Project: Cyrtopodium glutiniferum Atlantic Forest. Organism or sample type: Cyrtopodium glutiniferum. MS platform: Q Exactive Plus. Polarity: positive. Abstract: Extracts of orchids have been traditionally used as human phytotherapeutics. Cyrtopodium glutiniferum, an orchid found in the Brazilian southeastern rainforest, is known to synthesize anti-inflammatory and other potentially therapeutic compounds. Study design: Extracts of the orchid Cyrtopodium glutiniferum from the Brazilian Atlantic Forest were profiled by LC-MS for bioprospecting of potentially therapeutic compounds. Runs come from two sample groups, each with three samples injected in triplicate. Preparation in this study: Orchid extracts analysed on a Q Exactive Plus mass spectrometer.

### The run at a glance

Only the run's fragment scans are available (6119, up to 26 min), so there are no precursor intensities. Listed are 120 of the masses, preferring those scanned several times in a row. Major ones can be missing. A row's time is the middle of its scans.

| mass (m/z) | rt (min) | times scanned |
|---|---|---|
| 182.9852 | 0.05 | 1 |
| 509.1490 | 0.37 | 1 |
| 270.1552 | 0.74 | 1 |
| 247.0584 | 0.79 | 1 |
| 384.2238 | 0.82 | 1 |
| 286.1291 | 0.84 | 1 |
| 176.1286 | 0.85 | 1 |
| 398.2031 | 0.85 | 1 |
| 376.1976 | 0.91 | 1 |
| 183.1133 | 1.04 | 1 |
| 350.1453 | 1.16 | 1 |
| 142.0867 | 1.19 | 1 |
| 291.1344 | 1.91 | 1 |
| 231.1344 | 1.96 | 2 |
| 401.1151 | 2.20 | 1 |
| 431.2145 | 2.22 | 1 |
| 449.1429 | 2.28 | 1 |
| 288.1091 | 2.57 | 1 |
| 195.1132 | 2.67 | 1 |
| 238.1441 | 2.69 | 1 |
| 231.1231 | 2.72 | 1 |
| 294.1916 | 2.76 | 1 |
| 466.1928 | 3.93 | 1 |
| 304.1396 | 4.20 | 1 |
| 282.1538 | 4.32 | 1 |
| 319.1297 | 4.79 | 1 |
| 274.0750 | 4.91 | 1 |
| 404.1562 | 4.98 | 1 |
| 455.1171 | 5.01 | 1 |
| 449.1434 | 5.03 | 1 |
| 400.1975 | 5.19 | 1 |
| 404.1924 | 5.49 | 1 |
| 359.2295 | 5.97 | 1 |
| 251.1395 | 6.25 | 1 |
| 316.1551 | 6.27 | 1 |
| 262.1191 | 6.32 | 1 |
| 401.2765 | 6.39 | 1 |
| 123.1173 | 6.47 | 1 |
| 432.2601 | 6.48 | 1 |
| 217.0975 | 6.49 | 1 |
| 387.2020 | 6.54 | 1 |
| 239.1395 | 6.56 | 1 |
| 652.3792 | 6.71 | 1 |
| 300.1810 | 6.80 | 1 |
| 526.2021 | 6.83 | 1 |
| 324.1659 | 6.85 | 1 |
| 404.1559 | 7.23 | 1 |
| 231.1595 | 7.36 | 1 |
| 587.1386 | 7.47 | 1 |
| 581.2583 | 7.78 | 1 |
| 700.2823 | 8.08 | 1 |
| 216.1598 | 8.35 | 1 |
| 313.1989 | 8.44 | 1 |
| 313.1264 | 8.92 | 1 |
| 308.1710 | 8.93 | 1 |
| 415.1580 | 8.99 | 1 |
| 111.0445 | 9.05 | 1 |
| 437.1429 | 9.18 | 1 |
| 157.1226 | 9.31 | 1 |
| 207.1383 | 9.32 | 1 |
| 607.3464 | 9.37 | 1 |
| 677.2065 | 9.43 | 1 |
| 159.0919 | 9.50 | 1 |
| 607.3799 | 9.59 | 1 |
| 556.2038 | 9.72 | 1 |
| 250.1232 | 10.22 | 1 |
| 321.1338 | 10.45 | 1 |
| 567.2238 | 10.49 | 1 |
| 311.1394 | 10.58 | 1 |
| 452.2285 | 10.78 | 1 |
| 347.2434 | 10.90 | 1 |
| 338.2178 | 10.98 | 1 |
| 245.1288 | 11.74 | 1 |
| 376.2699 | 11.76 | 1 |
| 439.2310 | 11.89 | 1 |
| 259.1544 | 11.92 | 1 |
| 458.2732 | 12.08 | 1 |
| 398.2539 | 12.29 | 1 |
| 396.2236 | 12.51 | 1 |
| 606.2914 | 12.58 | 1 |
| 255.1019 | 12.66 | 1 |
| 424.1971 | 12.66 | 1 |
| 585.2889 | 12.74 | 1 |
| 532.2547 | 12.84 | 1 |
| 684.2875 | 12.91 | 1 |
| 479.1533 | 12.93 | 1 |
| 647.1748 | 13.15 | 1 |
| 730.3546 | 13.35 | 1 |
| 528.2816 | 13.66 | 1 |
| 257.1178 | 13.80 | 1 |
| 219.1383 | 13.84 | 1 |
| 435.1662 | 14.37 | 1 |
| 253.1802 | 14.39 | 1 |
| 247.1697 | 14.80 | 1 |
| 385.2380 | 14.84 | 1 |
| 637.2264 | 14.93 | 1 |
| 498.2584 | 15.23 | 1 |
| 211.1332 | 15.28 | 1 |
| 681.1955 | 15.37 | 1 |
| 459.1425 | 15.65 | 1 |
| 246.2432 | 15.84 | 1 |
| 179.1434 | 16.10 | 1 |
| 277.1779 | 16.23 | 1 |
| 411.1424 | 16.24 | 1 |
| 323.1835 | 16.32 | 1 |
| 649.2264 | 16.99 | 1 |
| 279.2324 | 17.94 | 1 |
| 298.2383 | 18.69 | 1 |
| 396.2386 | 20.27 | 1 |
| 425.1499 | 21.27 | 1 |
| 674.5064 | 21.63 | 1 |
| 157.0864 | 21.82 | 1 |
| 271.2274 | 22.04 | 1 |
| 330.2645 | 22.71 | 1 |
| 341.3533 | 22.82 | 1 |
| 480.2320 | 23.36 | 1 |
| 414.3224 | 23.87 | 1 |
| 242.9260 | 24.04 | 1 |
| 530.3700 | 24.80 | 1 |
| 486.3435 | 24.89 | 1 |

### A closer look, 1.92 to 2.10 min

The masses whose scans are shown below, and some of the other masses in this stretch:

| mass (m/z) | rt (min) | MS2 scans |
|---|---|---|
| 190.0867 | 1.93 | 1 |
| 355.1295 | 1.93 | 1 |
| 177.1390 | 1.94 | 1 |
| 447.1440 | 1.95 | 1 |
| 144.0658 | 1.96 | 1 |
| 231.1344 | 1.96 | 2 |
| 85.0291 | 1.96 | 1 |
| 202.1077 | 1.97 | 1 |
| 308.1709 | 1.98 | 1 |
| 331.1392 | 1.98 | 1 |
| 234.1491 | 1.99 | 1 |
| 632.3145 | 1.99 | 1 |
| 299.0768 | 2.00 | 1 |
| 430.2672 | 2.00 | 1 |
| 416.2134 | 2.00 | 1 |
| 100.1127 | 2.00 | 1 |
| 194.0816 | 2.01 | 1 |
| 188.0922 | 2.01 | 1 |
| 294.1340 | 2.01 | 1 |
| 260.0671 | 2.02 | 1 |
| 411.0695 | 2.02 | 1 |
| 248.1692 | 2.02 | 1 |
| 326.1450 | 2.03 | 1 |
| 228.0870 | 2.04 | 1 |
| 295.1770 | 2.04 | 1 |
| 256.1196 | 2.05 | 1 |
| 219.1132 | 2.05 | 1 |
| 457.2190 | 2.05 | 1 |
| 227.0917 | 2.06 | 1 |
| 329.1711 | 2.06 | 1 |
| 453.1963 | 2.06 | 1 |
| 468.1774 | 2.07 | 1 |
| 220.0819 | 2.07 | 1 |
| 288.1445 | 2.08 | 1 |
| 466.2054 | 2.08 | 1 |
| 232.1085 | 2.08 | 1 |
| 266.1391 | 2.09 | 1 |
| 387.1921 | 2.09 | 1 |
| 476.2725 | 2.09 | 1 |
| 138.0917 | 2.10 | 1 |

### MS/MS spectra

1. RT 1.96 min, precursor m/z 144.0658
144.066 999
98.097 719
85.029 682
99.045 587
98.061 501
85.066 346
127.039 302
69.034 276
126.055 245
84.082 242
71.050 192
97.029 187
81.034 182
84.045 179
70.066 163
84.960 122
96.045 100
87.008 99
Neutral losses: NH3 to 127.039, CH3NO to 99.045, CH2O2 to 98.061, C2H5NO2 to 69.034. Peaks explained: 99.045 C5H7O2+, 98.061 C5H8NO+, 85.029 C4H5O2+. Ion formula C6H10NO3+; adduct and structure open.

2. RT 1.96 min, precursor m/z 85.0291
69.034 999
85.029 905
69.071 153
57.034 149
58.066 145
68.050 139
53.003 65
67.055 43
Neutral losses: CO to 57.034. Assigned ions: 57.034 C3H5O+, 53.003 C3HO+. Tentative composition C4H5O2+.

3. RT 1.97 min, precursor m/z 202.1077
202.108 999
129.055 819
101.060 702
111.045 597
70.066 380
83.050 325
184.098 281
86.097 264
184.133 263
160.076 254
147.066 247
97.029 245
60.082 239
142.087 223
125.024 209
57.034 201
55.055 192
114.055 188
Assigned ions: 129.055 C6H9O3+, 111.045 C6H7O2+, 101.060 C5H9O2+. Ion formula C9H16NO4+; adduct and structure open.

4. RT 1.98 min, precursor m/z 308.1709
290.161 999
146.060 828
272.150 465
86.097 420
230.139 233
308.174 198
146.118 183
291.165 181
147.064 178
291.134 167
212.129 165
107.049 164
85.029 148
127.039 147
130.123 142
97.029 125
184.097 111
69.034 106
Fragment formulas: 290.161 C13H24NO6+, 272.150 C13H22NO5+, 230.139 C11H20NO4+, 146.118 C7H16NO2+, 146.060 C9H8NO+, 86.097 C5H12N+. C13H26NO7+; most likely C13H25NO7 as [M+H]+. No structure assigned.

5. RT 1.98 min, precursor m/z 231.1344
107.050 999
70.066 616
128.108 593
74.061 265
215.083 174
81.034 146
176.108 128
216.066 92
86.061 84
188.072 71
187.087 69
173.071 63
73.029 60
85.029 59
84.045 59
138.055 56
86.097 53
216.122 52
Fragment formulas: 107.050 C7H7O+, 70.066 C4H8N+. C10H19N2O4+; most likely C10H18N2O4 as [M+H]+. No structure assigned. Likely class: Carboxylic acids and derivatives.

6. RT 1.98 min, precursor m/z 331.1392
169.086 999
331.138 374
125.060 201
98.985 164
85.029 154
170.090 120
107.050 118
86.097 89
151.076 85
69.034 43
Neutral losses: C6H10O5 to 169.086. Fragments: 169.086 C9H13O3+, 151.076 C9H11O2+, 125.060 C7H9O2+, 107.050 C7H7O+, 85.029 C4H5O2+, 69.034 C4H5O+. C15H23O8+; most likely C15H22O8 as [M+H]+. No structure assigned.

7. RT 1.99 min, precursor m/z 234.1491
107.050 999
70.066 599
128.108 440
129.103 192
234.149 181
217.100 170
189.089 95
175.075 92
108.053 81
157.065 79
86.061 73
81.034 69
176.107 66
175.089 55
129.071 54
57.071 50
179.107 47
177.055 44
Assigned product ions: 157.065 C11H9O+, 128.108 C7H14NO+, 107.050 C7H7O+, 70.066 C4H8N+. Ion formula C14H20NO2+; adduct and structure open.

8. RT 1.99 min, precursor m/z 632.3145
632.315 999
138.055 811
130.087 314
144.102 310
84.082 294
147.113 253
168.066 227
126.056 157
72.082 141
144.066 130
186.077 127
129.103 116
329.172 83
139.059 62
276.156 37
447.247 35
Fragments: 138.055 C7H8NO2+, 130.087 C6H12NO2+. C27H46N5O12+; most likely C27H45N5O12 as [M+H]+. No structure assigned. Likely class: Carboxylic acids and derivatives.

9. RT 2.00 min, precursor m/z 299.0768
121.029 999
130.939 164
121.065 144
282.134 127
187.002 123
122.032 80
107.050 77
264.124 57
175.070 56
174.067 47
Fragments: 121.065 C8H9O+, 121.029 C7H5O2+. Tentative composition C13H15O8+.

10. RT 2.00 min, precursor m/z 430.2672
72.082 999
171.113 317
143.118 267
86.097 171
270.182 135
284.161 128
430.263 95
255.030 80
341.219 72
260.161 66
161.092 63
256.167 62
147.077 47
Fragments: 341.219 C16H29N4O4+, 270.182 C13H24N3O3+, 171.113 C8H15N2O2+, 143.118 C7H15N2O+, 86.097 C5H12N+, 72.082 C4H10N+. C19H36N5O6+; most likely C19H35N5O6 as [M+H]+. No structure assigned.

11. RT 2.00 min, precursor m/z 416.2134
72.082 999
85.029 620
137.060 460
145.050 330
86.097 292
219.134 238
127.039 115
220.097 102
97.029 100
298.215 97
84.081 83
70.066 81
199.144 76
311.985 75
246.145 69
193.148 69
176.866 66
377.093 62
Ion formula C16H34NO11+; adduct and structure open. This scan alone may not settle the call.

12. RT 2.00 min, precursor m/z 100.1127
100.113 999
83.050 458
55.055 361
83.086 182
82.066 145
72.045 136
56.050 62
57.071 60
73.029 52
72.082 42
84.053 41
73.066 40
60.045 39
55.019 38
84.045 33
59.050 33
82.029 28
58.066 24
Neutral losses: NH3 to 83.086, C2H7N to 55.055. C6H14N+; most likely C6H13N as [M+H]+. No structure assigned.

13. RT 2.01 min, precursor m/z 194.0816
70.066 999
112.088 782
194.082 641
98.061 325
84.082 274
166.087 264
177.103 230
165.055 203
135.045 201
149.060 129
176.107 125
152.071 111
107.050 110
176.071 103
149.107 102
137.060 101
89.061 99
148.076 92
Peaks explained: 166.087 C9H12NO2+, 98.061 C5H8NO+, 70.066 C4H8N+. Ion formula C10H12NO3+; adduct and structure open.

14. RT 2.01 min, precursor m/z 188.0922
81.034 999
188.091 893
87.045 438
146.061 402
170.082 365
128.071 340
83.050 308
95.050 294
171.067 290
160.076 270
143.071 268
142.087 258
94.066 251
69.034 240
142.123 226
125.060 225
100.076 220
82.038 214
Ion formula C8H14NO4+; adduct and structure open.

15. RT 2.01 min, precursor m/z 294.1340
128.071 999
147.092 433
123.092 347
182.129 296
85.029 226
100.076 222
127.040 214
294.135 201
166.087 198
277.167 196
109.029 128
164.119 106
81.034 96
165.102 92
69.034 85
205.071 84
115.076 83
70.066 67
Tentative composition C15H20NO5+.

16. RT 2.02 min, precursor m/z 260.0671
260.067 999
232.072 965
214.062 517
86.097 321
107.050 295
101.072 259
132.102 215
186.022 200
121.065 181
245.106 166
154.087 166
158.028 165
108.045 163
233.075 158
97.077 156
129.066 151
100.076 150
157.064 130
Neutral losses: CO to 232.072, CH2O2 to 214.062. Peaks explained: 232.072 C11H10N3O3+, 214.062 C11H8N3O2+, 108.045 C6H6NO+, 107.050 C7H7O+. C12H10N3O4+; most likely C12H9N3O4 as [M+H]+. No structure assigned.

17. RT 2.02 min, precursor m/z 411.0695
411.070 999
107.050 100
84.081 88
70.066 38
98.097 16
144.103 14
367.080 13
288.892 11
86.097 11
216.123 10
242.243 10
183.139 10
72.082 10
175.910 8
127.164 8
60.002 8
Small ions: 144.103 C7H14NO2+, 107.050 C7H7O+, 98.097 C6H12N+, 84.081 C5H10N+, 70.066 C4H8N+. Candidate ion formulas, none certain: C17H19N2O6S2+ 0.12.

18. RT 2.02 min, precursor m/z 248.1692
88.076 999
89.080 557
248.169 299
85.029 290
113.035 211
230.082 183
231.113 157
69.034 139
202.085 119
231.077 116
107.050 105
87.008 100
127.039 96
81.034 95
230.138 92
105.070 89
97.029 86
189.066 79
Small ions: 88.076 C4H10NO+.

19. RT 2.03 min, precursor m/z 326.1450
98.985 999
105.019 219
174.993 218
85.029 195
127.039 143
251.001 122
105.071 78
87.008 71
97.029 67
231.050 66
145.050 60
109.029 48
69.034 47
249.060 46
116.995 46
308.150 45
Assigned product ions: 105.019 C3H5O4+, 85.029 C4H5O2+. C12H24NO9+; most likely C12H20O9 as [M+NH4]+. No structure assigned. Some main peaks are unassigned, so the spectrum may be mixed.

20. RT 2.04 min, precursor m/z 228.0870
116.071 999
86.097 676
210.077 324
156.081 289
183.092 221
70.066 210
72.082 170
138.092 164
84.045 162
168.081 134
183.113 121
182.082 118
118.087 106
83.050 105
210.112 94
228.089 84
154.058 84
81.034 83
Fragment formulas: 210.077 C10H12NO4+, 116.071 C5H10NO2+, 70.066 C4H8N+. C10H14NO5+; most likely C10H13NO5 as [M+H]+. No structure assigned. Likely class: Carboxylic acids and derivatives.

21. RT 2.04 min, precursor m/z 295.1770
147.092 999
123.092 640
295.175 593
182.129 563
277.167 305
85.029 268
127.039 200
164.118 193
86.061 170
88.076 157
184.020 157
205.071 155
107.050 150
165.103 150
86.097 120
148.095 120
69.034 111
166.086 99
Neutral losses: H2O to 277.167. Candidate ion formulas, none certain: C14H23N4O3+ 0.92. If right, neutral C14H22N4O3, [M+H]+. Under C14H23N4O3+: peaks explained: 277.167 C14H21N4O2+, 182.129 C9H16N3O+, 147.092 C9H11N2+, 127.039 C6H7O3+, 123.092 C7H11N2+, 85.029 C4H5O2+.

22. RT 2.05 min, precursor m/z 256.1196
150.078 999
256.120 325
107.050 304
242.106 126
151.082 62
Assigned product ions: 242.106 C12H12N5O+, 150.078 C6H8N5+, 107.050 C7H7O+. Formula only (level 4): C13H13N5O, [M+H]+.

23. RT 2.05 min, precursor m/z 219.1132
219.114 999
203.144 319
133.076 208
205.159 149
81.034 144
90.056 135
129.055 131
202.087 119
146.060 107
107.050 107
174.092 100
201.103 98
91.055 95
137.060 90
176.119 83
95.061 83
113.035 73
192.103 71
Neutral losses: NH3 to 202.087, H2O to 201.103, HCN to 192.103, CH3NO to 174.092. Fragment formulas: 133.076 C8H9N2+, 81.034 C5H5O+. Ion formula C12H15N2O2+; adduct and structure open.

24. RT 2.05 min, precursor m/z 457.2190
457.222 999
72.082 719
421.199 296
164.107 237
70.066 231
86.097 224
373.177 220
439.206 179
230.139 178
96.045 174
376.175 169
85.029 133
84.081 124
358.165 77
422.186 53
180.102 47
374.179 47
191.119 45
Neutral losses: 2 H2O to 421.199. Tentative composition C21H33N2O9+. Another ion of the same compound would help confirm this.

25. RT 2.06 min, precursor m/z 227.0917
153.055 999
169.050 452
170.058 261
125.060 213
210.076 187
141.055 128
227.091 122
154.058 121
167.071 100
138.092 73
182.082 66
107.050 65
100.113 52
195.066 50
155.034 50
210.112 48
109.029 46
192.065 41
Assigned product ions: 169.050 C8H9O4+, 167.071 C9H11O3+, 153.055 C8H9O3+, 141.055 C7H9O3+, 125.060 C7H9O2+, 107.050 C7H7O+. [M+H]+ of C11H14O5; a weak lead is 2,6-dimethoxy-1-acetonylquinol, COC1=CC(=O)C=C(OC)C1(O)CC(C)=O or something close to it.
Possible structures for C11H14O5 [M+H]+ (probability): 2,6-dimethoxy-1-acetonylquinol, COC1=CC(=O)C=C(OC)C1(O)CC(C)=O: 0.28; (2'-oxodelitpyrone A, CCC(=O)C(O)c1c(OC)cc(=O)oc1C: 0.03; other: 0.69

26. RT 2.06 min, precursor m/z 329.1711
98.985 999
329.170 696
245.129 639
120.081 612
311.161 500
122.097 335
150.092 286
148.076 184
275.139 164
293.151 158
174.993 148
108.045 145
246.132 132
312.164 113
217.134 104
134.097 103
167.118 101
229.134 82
Neutral losses: H2O to 311.161, 2 H2O to 293.151, C6H10O5 to 167.118. Small ions: 150.092 C9H12NO+, 148.076 C9H10NO+, 122.097 C8H12N+, 120.081 C8H10N+, 108.045 C6H6NO+.

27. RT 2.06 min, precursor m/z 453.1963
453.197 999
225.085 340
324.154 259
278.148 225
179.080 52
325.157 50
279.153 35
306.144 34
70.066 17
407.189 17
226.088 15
Peaks explained: 324.154 C13H23N3NaO5+, 306.144 C13H21N3NaO4+, 278.148 C12H21N3NaO3+, 179.080 C7H12N2NaO2+, 70.066 C4H8N+. C18H30N4NaO8+; most likely C18H30N4O8 as [M+Na]+. No structure assigned.

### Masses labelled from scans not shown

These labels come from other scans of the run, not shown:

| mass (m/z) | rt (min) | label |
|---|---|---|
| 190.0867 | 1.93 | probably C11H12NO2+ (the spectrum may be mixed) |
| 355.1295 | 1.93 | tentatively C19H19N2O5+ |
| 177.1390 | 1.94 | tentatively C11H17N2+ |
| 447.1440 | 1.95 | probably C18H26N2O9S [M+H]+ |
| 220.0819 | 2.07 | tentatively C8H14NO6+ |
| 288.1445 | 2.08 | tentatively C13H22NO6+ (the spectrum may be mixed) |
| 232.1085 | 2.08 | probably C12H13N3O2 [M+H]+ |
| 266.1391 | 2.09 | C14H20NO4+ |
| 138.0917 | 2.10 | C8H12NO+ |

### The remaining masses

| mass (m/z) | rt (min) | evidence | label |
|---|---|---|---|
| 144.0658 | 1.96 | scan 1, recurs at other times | C6H10NO3+ (perhaps background, or a peak's tail) |
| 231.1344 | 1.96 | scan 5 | probably C10H18N2O4 [M+H]+ |
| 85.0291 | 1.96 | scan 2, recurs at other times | tentatively C4H5O2+ (perhaps background, or a peak's tail) |
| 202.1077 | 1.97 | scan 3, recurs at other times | C9H16NO4+ (perhaps background, or a peak's tail) |
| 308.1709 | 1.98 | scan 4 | probably C13H25NO7 [M+H]+ |
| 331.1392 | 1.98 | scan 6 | probably C15H22O8 [M+H]+ |
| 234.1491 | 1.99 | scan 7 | C14H20NO2+ |
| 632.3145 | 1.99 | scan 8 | probably C27H45N5O12 [M+H]+ |
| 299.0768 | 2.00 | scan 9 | tentatively C13H15O8+ |
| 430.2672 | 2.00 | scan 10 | probably C19H35N5O6 [M+H]+ |
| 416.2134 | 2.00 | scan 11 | probably C16H34NO11+ |
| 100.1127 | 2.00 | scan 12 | probably C6H13N [M+H]+ |
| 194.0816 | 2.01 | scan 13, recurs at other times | C10H12NO3+ (perhaps background, or a peak's tail) |
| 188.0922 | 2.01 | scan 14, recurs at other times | C8H14NO4+ (perhaps background, or a peak's tail) |
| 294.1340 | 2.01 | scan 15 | tentatively C15H20NO5+ |
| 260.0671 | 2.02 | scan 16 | probably C12H9N3O4 [M+H]+ |
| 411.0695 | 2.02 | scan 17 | unlabelled |
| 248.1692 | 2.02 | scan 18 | unlabelled |
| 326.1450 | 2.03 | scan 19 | probably C12H20O9 [M+NH4]+ (the spectrum may be mixed) |
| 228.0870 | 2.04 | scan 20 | probably C10H13NO5 [M+H]+ |
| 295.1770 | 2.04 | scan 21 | unlabelled |
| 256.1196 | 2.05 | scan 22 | probably C13H13N5O [M+H]+ |
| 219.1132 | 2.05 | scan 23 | C12H15N2O2+ |
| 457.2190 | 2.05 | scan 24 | tentatively C21H33N2O9+ |
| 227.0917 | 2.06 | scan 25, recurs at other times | tentatively 2,6-dimethoxy-1-acetonylquinol or an isomer, C11H14O5 [M+H]+ (perhaps background, or a peak's tail) |
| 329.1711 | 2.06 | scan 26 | unlabelled |
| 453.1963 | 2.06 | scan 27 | probably C18H30N4O8 [M+Na]+ |
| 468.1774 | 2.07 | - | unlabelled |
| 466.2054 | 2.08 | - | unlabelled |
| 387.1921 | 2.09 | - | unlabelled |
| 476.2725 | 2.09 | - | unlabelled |